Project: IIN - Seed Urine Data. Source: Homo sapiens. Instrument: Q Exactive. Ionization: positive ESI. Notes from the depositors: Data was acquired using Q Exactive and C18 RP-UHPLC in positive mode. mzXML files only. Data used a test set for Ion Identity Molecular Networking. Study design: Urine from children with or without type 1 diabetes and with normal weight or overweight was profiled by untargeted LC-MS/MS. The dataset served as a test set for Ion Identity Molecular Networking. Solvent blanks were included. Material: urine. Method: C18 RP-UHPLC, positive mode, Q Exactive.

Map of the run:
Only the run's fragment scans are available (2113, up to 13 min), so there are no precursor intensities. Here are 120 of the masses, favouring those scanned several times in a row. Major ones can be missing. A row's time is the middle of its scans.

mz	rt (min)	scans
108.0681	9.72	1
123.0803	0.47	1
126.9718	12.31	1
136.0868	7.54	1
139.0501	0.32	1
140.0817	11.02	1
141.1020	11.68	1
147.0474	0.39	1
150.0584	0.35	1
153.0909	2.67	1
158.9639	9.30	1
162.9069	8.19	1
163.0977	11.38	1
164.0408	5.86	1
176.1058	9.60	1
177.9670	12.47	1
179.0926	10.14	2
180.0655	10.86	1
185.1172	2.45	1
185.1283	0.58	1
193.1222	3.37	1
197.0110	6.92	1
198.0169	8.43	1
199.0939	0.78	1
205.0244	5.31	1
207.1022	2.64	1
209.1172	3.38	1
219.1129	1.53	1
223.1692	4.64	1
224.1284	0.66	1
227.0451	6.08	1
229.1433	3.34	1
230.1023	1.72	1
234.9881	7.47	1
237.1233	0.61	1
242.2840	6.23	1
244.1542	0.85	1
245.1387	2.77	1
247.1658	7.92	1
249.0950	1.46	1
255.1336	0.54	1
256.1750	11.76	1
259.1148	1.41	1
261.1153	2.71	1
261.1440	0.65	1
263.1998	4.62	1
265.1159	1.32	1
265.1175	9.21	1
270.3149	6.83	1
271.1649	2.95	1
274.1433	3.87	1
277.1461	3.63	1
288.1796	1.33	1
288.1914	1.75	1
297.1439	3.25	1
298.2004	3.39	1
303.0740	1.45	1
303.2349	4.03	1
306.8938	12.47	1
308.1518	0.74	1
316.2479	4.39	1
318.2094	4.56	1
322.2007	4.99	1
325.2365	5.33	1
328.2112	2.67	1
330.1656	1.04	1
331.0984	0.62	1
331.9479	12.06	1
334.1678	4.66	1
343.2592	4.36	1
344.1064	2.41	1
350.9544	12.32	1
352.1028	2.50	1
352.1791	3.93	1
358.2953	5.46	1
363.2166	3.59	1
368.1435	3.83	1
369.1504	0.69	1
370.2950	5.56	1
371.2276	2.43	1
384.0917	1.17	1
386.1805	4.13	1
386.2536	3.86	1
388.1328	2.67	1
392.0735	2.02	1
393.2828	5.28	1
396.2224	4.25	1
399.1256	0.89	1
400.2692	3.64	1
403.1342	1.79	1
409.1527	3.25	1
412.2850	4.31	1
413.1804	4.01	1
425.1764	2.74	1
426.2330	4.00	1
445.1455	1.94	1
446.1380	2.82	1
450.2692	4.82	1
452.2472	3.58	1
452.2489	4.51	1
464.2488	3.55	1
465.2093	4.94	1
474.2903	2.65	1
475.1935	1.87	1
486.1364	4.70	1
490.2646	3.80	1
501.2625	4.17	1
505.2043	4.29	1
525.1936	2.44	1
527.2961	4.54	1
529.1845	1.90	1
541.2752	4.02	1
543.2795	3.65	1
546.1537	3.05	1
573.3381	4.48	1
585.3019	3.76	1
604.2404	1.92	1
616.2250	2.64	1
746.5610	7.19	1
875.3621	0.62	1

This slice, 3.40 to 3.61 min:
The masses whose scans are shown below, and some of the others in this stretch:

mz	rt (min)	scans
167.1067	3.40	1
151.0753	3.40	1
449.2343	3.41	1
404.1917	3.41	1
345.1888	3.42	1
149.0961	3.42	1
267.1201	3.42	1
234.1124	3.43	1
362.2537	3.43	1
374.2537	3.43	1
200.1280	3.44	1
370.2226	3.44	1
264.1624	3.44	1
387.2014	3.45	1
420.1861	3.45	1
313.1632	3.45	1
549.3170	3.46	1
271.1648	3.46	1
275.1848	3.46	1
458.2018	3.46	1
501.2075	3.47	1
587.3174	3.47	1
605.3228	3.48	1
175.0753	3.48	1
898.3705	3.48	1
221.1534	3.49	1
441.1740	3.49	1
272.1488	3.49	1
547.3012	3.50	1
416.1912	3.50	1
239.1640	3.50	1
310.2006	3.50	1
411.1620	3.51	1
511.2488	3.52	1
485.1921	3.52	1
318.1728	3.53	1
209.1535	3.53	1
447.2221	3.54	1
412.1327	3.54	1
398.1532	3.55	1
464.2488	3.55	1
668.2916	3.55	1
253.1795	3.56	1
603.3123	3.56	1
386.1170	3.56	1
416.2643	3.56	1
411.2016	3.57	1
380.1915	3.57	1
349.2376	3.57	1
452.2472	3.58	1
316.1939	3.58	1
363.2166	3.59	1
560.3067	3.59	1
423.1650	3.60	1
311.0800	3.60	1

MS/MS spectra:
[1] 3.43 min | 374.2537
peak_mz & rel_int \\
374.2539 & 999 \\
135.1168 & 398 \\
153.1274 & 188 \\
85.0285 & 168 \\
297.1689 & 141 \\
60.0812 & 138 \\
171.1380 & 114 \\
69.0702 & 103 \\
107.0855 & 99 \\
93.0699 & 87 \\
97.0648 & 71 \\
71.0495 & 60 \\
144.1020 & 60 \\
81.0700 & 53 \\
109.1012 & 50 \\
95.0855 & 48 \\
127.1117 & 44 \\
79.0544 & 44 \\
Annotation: CAR 12:1;O2, C19H35NO6, [M+H]+; acylcarnitine by its class-specific fragments. Only the carbons, unsaturation and extra oxygens of the chain are known.
Annotated peaks: 60.0812 C3H10N+ | 69.0702 C5H9+ | 71.0495 C4H7O+ | 79.0544 C6H7+ | 81.0700 C6H9+ | 85.0285 C4H5O2+ | 93.0699 C7H9+ | 95.0855 C7H11+ | 97.0648 C6H9O+ | 107.0855 C8H11+ | 109.1012 C8H13+ | 127.1117 C8H15O+ | 135.1168 C10H15+ | 144.1020 C7H14NO2+ | 153.1274 C10H17O+ | 171.1380 C10H19O2+ | 297.1689 C16H25O5+ | 374.2539 precursor

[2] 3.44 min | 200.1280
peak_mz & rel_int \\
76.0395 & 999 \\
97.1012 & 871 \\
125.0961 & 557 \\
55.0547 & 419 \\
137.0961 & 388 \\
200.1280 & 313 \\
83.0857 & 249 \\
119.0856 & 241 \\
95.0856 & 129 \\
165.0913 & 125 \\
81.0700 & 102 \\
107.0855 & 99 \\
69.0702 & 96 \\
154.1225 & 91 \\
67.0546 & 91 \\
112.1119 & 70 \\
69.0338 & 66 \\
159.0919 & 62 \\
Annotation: Level 3: related to the [M+H-H2O]+ ion of 3-hydroxynonanoyl glycine, CCCCCCC(O)CC(=O)NCC(=O)O, with -CH2 (-14.0157 Da). (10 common, 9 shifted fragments) Ion formula C10H18NO3+. Treat the relationship as a lead only.
Annotated peaks: 55.0547 C4H7+ | 67.0546 C5H7+ | 69.0338 C4H5O+ | 69.0702 C5H9+ | 76.0395 C2H6NO2+ | 81.0700 C6H9+ | 83.0857 C6H11+ | 95.0856 C7H11+ | 97.1012 C7H13+ | 107.0855 C8H11+ (C2H7NO3 lost) | 119.0856 C9H11+ | 125.0961 C8H13O+ (C2H5NO2 lost) | 154.1225 C9H16NO+ (CH2O2 lost) | 200.1280 precursor

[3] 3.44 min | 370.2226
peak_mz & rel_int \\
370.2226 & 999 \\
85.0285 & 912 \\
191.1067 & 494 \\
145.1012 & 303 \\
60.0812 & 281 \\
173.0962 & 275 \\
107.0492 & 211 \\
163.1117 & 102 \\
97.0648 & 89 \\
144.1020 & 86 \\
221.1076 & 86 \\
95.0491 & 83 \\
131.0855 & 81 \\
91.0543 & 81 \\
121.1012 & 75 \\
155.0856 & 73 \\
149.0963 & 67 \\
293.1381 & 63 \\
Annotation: Fragments are those of a acylcarnitine. Mass fits CAR 12:3;O2, C19H31NO6, as [M+H]+. The places of the oxygens and of any double bond are not determined.
Annotated peaks: 60.0812 C3H10N+ | 85.0285 C4H5O2+ | 91.0543 C7H7+ | 95.0491 C6H7O+ | 97.0648 C6H9O+ | 107.0492 C7H7O+ | 121.1012 C9H13+ | 131.0855 C10H11+ | 144.1020 C7H14NO2+ | 145.1012 C11H13+ | 149.0963 C10H13O+ | 155.0856 C12H11+ | 163.1117 C11H15O+ | 173.0962 C12H13O+ | 191.1067 C12H15O2+ | 293.1381 C16H21O5+ | 370.2226 precursor

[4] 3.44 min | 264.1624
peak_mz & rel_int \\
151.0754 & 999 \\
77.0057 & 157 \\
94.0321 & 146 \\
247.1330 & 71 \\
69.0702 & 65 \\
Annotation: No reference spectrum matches. Candidate ion formulas, none certain: C12H26NO3S+, score 0.37. Fragments with one fitting formula: 69.0702 C5H9+.

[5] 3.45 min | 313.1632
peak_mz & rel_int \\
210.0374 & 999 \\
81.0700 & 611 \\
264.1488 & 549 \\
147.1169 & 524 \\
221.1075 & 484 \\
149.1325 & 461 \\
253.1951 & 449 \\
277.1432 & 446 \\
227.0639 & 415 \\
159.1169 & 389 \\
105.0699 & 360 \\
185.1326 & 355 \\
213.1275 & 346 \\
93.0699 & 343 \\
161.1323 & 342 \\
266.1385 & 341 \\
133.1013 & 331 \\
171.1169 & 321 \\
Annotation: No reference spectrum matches. No formula scored well. Neutral losses: 2 H2O to 277.1432, C6H12O6 to 133.1013. Fragments with one fitting formula: 171.1169 C13H15+, 161.1323 C12H17+, 159.1169 C12H15+, 149.1325 C11H17+, 147.1169 C11H15+, 133.1013 C10H13+, 105.0699 C8H9+, 93.0699 C7H9+, 81.0700 C6H9+.

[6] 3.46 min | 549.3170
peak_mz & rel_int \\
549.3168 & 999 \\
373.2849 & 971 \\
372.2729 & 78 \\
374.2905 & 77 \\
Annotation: C29H45N2O8+; most likely C29H44N2O8 as [M+H]+. No structure assigned. (p = 0.84).
Annotated peaks: 372.2729 C20H38NO5+ | 373.2849 C23H37N2O2+ | 549.3168 precursor

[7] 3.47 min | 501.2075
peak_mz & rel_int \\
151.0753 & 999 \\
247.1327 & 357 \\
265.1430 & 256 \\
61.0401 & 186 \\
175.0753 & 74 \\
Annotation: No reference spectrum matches. Candidate ion formulas, none certain: C22H33N2O11+, score 0.60. If C22H33N2O11+: peaks explained: 265.1430 C15H21O4+, 247.1327 C15H19O3+, 175.0753 C11H11O2+, 151.0753 C9H11O2+.

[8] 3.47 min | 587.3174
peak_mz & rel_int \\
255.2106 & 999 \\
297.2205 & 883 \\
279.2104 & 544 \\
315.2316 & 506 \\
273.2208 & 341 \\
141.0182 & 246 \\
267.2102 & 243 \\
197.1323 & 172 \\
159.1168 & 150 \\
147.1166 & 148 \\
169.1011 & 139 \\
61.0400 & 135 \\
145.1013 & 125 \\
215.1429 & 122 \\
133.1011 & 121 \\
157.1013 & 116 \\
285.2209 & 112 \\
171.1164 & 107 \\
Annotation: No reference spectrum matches. Candidate ion formulas, none certain: C28H47N2O11+, score 0.26. Fragments with one fitting formula: 171.1164 C13H15+, 169.1011 C13H13+, 159.1168 C12H15+, 157.1013 C12H13+, 147.1166 C11H15+, 145.1013 C11H13+, 133.1011 C10H13+.

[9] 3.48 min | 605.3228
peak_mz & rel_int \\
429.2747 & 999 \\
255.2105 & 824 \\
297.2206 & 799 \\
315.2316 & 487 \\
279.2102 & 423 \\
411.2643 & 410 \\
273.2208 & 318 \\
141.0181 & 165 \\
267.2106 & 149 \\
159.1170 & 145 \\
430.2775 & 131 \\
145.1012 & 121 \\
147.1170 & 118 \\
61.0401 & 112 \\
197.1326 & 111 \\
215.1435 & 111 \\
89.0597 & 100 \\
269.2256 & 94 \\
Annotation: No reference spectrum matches. Candidate ion formulas, none certain: C33H50O8P+, score 0.28. Fragments with one fitting formula: 159.1170 C12H15+, 147.1170 C11H15+, 145.1012 C11H13+, 89.0597 C4H9O2+.

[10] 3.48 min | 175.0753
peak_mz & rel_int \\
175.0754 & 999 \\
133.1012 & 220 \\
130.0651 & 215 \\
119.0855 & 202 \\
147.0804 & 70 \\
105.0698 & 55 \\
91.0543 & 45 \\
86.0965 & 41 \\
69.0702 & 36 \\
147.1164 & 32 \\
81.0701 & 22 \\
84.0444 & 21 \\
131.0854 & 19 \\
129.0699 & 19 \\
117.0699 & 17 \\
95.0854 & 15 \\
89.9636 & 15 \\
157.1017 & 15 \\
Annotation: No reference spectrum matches. No formula scored well. Neutral losses: CO to 147.0804. Fragments with one fitting formula: 131.0854 C10H11+, 130.0651 C9H8N+, 129.0699 C10H9+, 119.0855 C9H11+, 117.0699 C9H9+, 105.0698 C8H9+, 95.0854 C7H11+, 91.0543 C7H7+, 86.0965 C5H12N+, 81.0701 C6H9+, 69.0702 C5H9+. Possible markers: 130.0651 (indole methylene), 91.0543 (benzyl or tropylium), 86.0965 (leucine or isoleucine immonium).

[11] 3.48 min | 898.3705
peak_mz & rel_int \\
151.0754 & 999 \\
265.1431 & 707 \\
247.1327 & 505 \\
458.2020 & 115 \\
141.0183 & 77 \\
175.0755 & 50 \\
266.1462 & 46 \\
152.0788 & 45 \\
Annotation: C42H60NO20+; most likely C21H28O10 as [2M+NH4]+. No structure assigned. This ion alone may not settle the call. (p = 0.77).
Annotated peaks: 141.0183 C6H5O4+ | 151.0754 C9H11O2+ | 175.0755 C11H11O2+ | 247.1327 C15H19O3+ | 265.1431 C15H21O4+ | 458.2020 C21H32NO10+

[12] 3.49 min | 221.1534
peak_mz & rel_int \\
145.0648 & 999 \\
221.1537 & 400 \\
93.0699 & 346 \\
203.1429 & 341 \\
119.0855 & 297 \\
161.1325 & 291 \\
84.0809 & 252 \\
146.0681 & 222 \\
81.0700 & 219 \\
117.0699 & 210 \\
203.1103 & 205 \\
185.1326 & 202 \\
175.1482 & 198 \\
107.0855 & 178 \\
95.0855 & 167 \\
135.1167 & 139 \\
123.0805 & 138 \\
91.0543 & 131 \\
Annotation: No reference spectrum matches. No formula scored well. Neutral losses: H2O to 203.1429, 2 H2O to 185.1326, CH2O2 to 175.1482, C2H4O2 to 161.1325. Fragments with one fitting formula: 161.1325 C12H17+, 135.1167 C10H15+, 123.0805 C8H11O+, 119.0855 C9H11+, 117.0699 C9H9+, 107.0855 C8H11+, 95.0855 C7H11+, 93.0699 C7H9+, 91.0543 C7H7+, 84.0809 C5H10N+, 81.0700 C6H9+. Possible markers: 84.0809 (lysine or pipecolate immonium).

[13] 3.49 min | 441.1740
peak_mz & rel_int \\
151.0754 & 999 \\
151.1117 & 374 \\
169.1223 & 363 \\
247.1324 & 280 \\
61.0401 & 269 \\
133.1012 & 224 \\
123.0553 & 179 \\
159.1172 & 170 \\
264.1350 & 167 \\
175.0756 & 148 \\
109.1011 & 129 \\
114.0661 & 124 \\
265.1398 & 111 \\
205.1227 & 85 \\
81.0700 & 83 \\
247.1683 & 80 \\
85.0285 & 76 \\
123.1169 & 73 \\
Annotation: Appears at about the same time as scan 11, and the two masses fit one molecule, C21H28O10, as [2M+NH4]+ there and [M+H]+ here. The ion is then C21H29O10+.
Annotated peaks: 81.0700 C6H9+ | 85.0285 C4H5O2+ | 109.1011 C8H13+ | 123.1169 C9H15+ | 133.1012 C10H13+ | 151.0754 C9H11O2+ | 151.1117 C10H15O+ | 159.1172 C12H15+ | 169.1223 C10H17O2+ | 175.0756 C11H11O2+ | 205.1227 C13H17O2+ | 247.1324 C15H19O3+ | 247.1683 C16H23O2+ | 264.1350 C15H20O4+•
Chance of each structure for C21H28O10 [M+H]+: gamma-CEHC glucuronide, Cc1c(OC2OC(C(=O)O)C(O)C(O)C2O)cc2c(c1C)OC(C)(CCC(=O)O)CC2, p=22% | other, p=78%

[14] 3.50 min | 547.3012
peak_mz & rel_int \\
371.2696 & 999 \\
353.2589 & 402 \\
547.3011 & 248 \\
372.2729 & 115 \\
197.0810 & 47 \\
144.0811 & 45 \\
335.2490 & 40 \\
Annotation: Tentative composition C29H43N2O8+. (p = 0.59).
Annotated peaks: 144.0811 C10H10N+ | 197.0810 C10H13O4+ | 335.2490 C23H31N2+ | 353.2589 C23H33N2O+ | 371.2696 C23H35N2O2+ | 547.3011 precursor

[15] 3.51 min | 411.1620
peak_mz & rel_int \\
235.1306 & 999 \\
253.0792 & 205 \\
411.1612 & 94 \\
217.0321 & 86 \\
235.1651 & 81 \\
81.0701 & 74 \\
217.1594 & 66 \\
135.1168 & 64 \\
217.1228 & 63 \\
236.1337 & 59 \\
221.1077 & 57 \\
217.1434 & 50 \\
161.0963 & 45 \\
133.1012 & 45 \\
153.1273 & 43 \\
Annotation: C18H28NaO9+; most likely C18H28O9 as [M+Na]+. No structure assigned. (p = 0.88).
Annotated peaks: 81.0701 C6H9+ | 133.1012 C10H13+ | 135.1168 C10H15+ | 153.1273 C10H17O+ | 161.0963 C11H13O+ | 217.0321 C6H10NaO7+ | 217.1228 C14H17O2+ | 217.1434 C11H21O4+ | 217.1594 C15H21O+ | 235.1306 C12H20NaO3+ | 411.1612 precursor

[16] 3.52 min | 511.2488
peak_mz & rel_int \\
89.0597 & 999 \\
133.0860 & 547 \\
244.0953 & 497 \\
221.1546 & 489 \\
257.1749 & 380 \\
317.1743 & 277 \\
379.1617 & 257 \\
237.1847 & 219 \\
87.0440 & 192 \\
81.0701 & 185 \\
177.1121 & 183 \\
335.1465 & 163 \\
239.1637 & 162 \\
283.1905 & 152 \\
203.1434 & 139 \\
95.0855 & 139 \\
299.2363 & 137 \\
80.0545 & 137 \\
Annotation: Tentative composition C22H35N6O8+. This spectrum alone may not be enough to confirm it. (p = 0.52).
Annotated peaks: 81.0701 C6H9+ | 87.0440 C4H7O2+ | 89.0597 C4H9O2+ | 95.0855 C7H11+ | 133.0860 C6H13O3+ | 177.1121 C8H17O4+ | 203.1434 C14H19O+ | 221.1546 C14H21O2+ | 237.1847 C15H25O2+ | 239.1637 C14H23O3+ | 379.1617 C17H23N4O6+

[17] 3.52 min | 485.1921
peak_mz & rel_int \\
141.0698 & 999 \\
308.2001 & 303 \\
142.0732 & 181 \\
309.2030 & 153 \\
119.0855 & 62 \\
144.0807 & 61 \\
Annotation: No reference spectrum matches. No formula scored well. Fragments with one fitting formula: 144.0807 C10H10N+, 141.0698 C11H9+, 119.0855 C9H11+.

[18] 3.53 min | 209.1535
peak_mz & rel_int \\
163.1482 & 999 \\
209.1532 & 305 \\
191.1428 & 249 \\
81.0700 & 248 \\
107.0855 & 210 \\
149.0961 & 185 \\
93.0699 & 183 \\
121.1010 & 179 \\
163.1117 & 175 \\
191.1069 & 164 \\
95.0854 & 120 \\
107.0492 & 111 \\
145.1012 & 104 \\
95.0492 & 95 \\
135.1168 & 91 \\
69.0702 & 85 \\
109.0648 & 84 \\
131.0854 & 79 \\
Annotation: Composition C13H21O2+; not identified further. (p = 1.00).
Annotated peaks: 69.0702 C5H9+ | 81.0700 C6H9+ | 93.0699 C7H9+ | 95.0492 C6H7O+ | 95.0854 C7H11+ | 107.0492 C7H7O+ | 107.0855 C8H11+ | 109.0648 C7H9O+ | 121.1010 C9H13+ (C4H8O2 lost) | 131.0854 C10H11+ | 135.1168 C10H15+ (C3H6O2 lost) | 145.1012 C11H13+ | 149.0961 C10H13O+ (C3H8O lost) | 163.1117 C11H15O+ (C2H6O lost) | 163.1482 C12H19+ (CH2O2 lost) | 191.1428 C13H19O+ (H2O lost) | 209.1532 precursor

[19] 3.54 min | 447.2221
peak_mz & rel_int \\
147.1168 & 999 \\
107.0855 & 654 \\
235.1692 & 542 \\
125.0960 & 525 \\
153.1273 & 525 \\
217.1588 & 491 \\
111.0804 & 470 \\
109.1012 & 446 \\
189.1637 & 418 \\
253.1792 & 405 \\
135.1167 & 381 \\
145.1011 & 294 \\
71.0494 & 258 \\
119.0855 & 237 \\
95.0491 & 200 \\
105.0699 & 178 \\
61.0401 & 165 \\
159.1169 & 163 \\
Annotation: Composition C21H35O10+; not identified further. (p = 0.98).
Annotated peaks: 71.0494 C4H7O+ | 95.0491 C6H7O+ | 105.0699 C8H9+ | 107.0855 C8H11+ | 109.1012 C8H13+ | 111.0804 C7H11O+ | 119.0855 C9H11+ | 125.0960 C8H13O+ | 135.1167 C10H15+ | 145.1011 C11H13+ | 147.1168 C11H15+ | 153.1273 C10H17O+ | 159.1169 C12H15+ | 189.1637 C14H21+ | 217.1588 C15H21O+ | 235.1692 C15H23O2+ | 253.1792 C15H25O3+

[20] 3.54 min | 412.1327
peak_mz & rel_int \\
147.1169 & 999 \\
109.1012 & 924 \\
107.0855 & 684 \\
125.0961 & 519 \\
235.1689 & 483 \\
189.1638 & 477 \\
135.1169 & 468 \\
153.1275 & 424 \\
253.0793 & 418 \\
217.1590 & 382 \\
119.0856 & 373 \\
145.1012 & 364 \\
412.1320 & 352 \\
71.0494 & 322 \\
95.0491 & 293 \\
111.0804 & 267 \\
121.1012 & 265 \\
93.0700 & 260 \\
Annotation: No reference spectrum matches. Candidate ion formulas, none certain: C21H22N3O4S+, score 0.75. Top candidate: [M+H]+ of C21H21N3O4S. If C21H22N3O4S+: assigned ions: 253.0793 C15H13N2S+, 147.1169 C11H15+, 145.1012 C11H13+, 135.1169 C10H15+, 125.0961 C8H13O+, 121.1012 C9H13+, 119.0856 C9H11+, 111.0804 C7H11O+, 109.1012 C8H13+, 107.0855 C8H11+, 95.0491 C6H7O+, 93.0700 C7H9+, 71.0494 C4H7O+.

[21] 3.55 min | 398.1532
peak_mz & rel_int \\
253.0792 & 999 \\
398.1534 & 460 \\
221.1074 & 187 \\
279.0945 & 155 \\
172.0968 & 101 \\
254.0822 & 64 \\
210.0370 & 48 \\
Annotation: Likely O=C(O)COCCN1CCN(C2=Nc3ccccc3Sc3ccccc32)CC1 (C21H23N3O3S, [M+H]+). (p = 0.75). Likely class: Benzothiazepines.
Annotated peaks: 172.0968 C8H14NO3+ | 210.0370 C13H8NS+ from *C1=Nc2ccccc2Sc2ccccc21 | 221.1074 C15H13N2+ | 253.0792 C15H13N2S+ | 279.0945 C17H15N2S+ | 398.1534 precursor
Chance of each structure for C21H23N3O3S [M+H]+: O=C(O)COCCN1CCN(C2=Nc3ccccc3Sc3ccccc32)CC1, p=75% | other, p=25%

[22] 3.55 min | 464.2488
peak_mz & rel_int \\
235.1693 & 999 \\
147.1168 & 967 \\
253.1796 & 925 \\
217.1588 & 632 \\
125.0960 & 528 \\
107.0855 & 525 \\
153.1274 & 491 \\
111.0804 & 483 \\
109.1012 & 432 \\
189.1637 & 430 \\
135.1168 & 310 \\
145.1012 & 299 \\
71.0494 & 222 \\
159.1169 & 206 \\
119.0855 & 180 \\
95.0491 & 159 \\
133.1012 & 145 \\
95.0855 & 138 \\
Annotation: C21H38NO10+; most likely C21H34O10 as [M+NH4]+. No structure assigned. (p = 0.97).
Annotated peaks: 71.0494 C4H7O+ | 95.0491 C6H7O+ | 95.0855 C7H11+ | 107.0855 C8H11+ | 109.1012 C8H13+ | 111.0804 C7H11O+ | 119.0855 C9H11+ | 125.0960 C8H13O+ | 133.1012 C10H13+ | 135.1168 C10H15+ | 145.1012 C11H13+ | 147.1168 C11H15+ | 153.1274 C10H17O+ | 159.1169 C12H15+ | 189.1637 C14H21+ | 217.1588 C15H21O+ | 235.1693 C15H23O2+ | 253.1796 C15H25O3+

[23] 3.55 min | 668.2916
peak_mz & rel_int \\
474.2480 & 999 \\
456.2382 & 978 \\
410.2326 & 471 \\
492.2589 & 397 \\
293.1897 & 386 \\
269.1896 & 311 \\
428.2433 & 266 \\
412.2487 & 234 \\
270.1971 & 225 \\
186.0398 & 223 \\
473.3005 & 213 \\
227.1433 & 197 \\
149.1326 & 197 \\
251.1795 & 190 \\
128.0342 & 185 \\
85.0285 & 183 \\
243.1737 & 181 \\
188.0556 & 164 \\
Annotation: C32H46NO14+; most likely C32H45NO14 as [M+H]+. No structure assigned. (p = 0.84). Likely class: Steroids and steroid derivatives.
Annotated peaks: 85.0285 C4H5O2+ | 128.0342 C5H6NO3+ | 149.1326 C11H17+ | 186.0398 C7H8NO5+ | 188.0556 C7H10NO5+ | 227.1433 C16H19O+ | 243.1737 C17H23O+ | 251.1795 C19H23+ | 269.1896 C19H25O+ | 270.1971 C19H26O+• | 293.1897 C21H25O+ | 410.2326 C25H32NO4+ | 412.2487 C25H34NO4+ | 428.2433 C25H34NO5+ | 456.2382 C26H34NO6+ | 474.2480 C26H36NO7+ | 492.2589 C26H38NO8+

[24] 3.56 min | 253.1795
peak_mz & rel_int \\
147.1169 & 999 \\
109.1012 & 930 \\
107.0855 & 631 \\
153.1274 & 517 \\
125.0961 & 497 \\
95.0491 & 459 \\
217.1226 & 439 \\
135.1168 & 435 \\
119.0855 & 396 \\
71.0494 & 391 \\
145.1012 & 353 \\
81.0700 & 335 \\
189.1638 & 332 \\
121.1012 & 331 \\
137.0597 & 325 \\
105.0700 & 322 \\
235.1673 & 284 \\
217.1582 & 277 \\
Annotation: Composition C15H25O3+; not identified further. (p = 1.00).
Annotated peaks: 71.0494 C4H7O+ | 81.0700 C6H9+ | 95.0491 C6H7O+ | 105.0700 C8H9+ | 107.0855 C8H11+ | 109.1012 C8H13+ | 119.0855 C9H11+ | 121.1012 C9H13+ | 125.0961 C8H13O+ | 135.1168 C10H15+ | 137.0597 C8H9O2+ | 147.1169 C11H15+ | 153.1274 C10H17O+ | 189.1638 C14H21+ (CH2O2 + H2O lost) | 217.1582 C15H21O+ (2 H2O lost)

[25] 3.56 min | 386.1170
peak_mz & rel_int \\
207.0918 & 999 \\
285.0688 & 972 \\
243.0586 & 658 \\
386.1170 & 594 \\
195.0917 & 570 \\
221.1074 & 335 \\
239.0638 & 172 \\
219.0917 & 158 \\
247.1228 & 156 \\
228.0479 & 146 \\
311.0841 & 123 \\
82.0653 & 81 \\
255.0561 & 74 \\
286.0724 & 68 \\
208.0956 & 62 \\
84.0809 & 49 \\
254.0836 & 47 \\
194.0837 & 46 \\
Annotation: Tentative composition C19H20N3O4S+. (p = 0.54).
Annotated peaks: 82.0653 C5H8N+ | 84.0809 C5H10N+ | 195.0917 C13H11N2+ | 207.0918 C14H11N2+ | 219.0917 C15H11N2+ | 221.1074 C15H13N2+ | 228.0479 C13H10NOS+ | 239.0638 C14H11N2S+ | 243.0586 C13H11N2OS+ | 247.1228 C17H15N2+ | 285.0688 C15H13N2O2S+ | 311.0841 C17H15N2O2S+ (C2H5NO2 lost) | 386.1170 precursor
Chance of each structure for C19H19N3O4S [M+H]+: O=C(O)CN1CCN(C2=Nc3ccccc3S(=O)(=O)c3ccccc32)CC1 (in silico), p=6% | O=C(O)C[N+]1([O-])CCN(C2=Nc3ccccc3[S+]([O-])c3ccccc32)CC1 (in silico), p=5% | other, p=89%

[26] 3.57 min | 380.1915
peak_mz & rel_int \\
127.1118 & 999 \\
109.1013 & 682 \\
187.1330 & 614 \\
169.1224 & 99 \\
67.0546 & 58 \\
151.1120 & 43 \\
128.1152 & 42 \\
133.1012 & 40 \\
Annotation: C16H30NO9+; most likely C16H26O9 as [M+NH4]+. No structure assigned. (p = 0.98).
Annotated peaks: 67.0546 C5H7+ | 109.1013 C8H13+ | 127.1118 C8H15O+ | 133.1012 C10H13+ | 151.1120 C10H15O+ | 169.1224 C10H17O2+ | 187.1330 C10H19O3+

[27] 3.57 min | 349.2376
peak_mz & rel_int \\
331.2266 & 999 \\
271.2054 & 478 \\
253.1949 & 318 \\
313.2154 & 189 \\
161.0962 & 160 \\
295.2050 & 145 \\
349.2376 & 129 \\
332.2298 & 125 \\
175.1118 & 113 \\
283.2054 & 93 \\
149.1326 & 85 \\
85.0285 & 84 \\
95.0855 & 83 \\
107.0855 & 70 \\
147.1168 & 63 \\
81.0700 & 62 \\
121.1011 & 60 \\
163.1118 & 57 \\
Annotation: Composition C21H33O4+; not identified further. (p = 1.00). Likely class: Steroids and steroid derivatives. Possibly formed in the source.
Annotated peaks: 81.0700 C6H9+ | 85.0285 C4H5O2+ | 95.0855 C7H11+ | 107.0855 C8H11+ | 121.1011 C9H13+ | 147.1168 C11H15+ | 149.1326 C11H17+ | 161.0962 C11H13O+ | 163.1118 C11H15O+ | 175.1118 C12H15O+ | 253.1949 C19H25+ | 271.2054 C19H27O+ (C2H6O3 lost) | 283.2054 C20H27O+ | 295.2050 C21H27O+ (3 H2O lost) | 313.2154 C21H29O2+ (2 H2O lost) | 331.2266 C21H31O3+ (H2O lost) | 349.2376 precursor

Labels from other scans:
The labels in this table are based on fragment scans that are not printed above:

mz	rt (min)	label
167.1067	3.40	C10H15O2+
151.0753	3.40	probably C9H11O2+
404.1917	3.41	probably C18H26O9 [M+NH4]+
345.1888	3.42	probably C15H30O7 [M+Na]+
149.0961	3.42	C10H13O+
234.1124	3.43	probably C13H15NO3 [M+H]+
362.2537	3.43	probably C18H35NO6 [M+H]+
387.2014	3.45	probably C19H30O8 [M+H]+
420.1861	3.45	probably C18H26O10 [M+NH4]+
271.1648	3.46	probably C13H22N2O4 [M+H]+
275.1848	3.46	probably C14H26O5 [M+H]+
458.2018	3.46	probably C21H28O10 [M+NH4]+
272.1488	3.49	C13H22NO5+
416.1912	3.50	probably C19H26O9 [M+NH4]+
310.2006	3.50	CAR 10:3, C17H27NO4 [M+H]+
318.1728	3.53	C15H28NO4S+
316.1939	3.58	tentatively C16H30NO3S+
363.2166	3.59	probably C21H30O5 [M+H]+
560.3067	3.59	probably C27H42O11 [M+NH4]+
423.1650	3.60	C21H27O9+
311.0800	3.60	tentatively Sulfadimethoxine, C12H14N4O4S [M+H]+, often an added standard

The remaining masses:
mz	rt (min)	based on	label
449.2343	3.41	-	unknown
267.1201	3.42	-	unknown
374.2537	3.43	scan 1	CAR 12:1;O2, C19H35NO6 [M+H]+
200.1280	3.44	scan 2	C10H18NO3+
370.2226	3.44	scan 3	CAR 12:3;O2, C19H31NO6 [M+H]+
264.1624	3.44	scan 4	unknown
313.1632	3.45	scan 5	unknown
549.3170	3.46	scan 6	probably C29H44N2O8 [M+H]+
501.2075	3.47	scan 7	unknown
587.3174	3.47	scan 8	unknown
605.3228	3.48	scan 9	unknown
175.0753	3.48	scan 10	unknown
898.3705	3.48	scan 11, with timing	probably [2M+NH4]+ of the molecule that gives 441.1740 (C21H28O10)
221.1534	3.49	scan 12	unknown
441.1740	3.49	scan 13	probably C21H28O10 [M+H]+
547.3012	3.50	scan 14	tentatively C29H43N2O8+
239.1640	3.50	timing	probably [M+H-2H2O]+ of the molecule that gives 275.1848 (C14H26O5)
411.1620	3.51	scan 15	probably C18H28O9 [M+Na]+
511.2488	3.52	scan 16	tentatively C22H35N6O8+
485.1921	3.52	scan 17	unknown
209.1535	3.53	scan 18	C13H21O2+
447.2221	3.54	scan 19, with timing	probably [M+H]+ of the molecule that gives 464.2488 (C21H34O10)
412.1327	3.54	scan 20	unknown
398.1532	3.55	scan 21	likely O=C(O)COCCN1CCN(C2=Nc3ccccc3Sc3ccccc32)CC1, C21H23N3O3S [M+H]+
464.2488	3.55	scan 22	probably C21H34O10 [M+NH4]+
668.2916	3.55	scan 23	probably C32H45NO14 [M+H]+
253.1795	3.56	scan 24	C15H25O3+
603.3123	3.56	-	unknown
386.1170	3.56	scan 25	tentatively C19H20N3O4S+
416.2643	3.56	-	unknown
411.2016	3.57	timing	probably [M+H-2H2O]+ of the molecule that gives 464.2488 (C21H34O10)
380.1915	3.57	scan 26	probably C16H26O9 [M+NH4]+
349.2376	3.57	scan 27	C21H33O4+
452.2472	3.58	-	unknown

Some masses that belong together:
- At 3.46 min, 2 masses probably come from one molecule, C14H26O5: 275.1848 [M+H]+ and 239.1640 [M+H-2H2O]+.
- At 3.49 min, 2 masses probably come from one molecule, C21H28O10: 441.1740 [M+H]+ and 898.3705 [2M+NH4]+.
- At 3.55 min, 3 masses probably come from one molecule, C21H34O10: 464.2488 [M+NH4]+, 447.2221 [M+H]+ and 411.2016 [M+H-2H2O]+.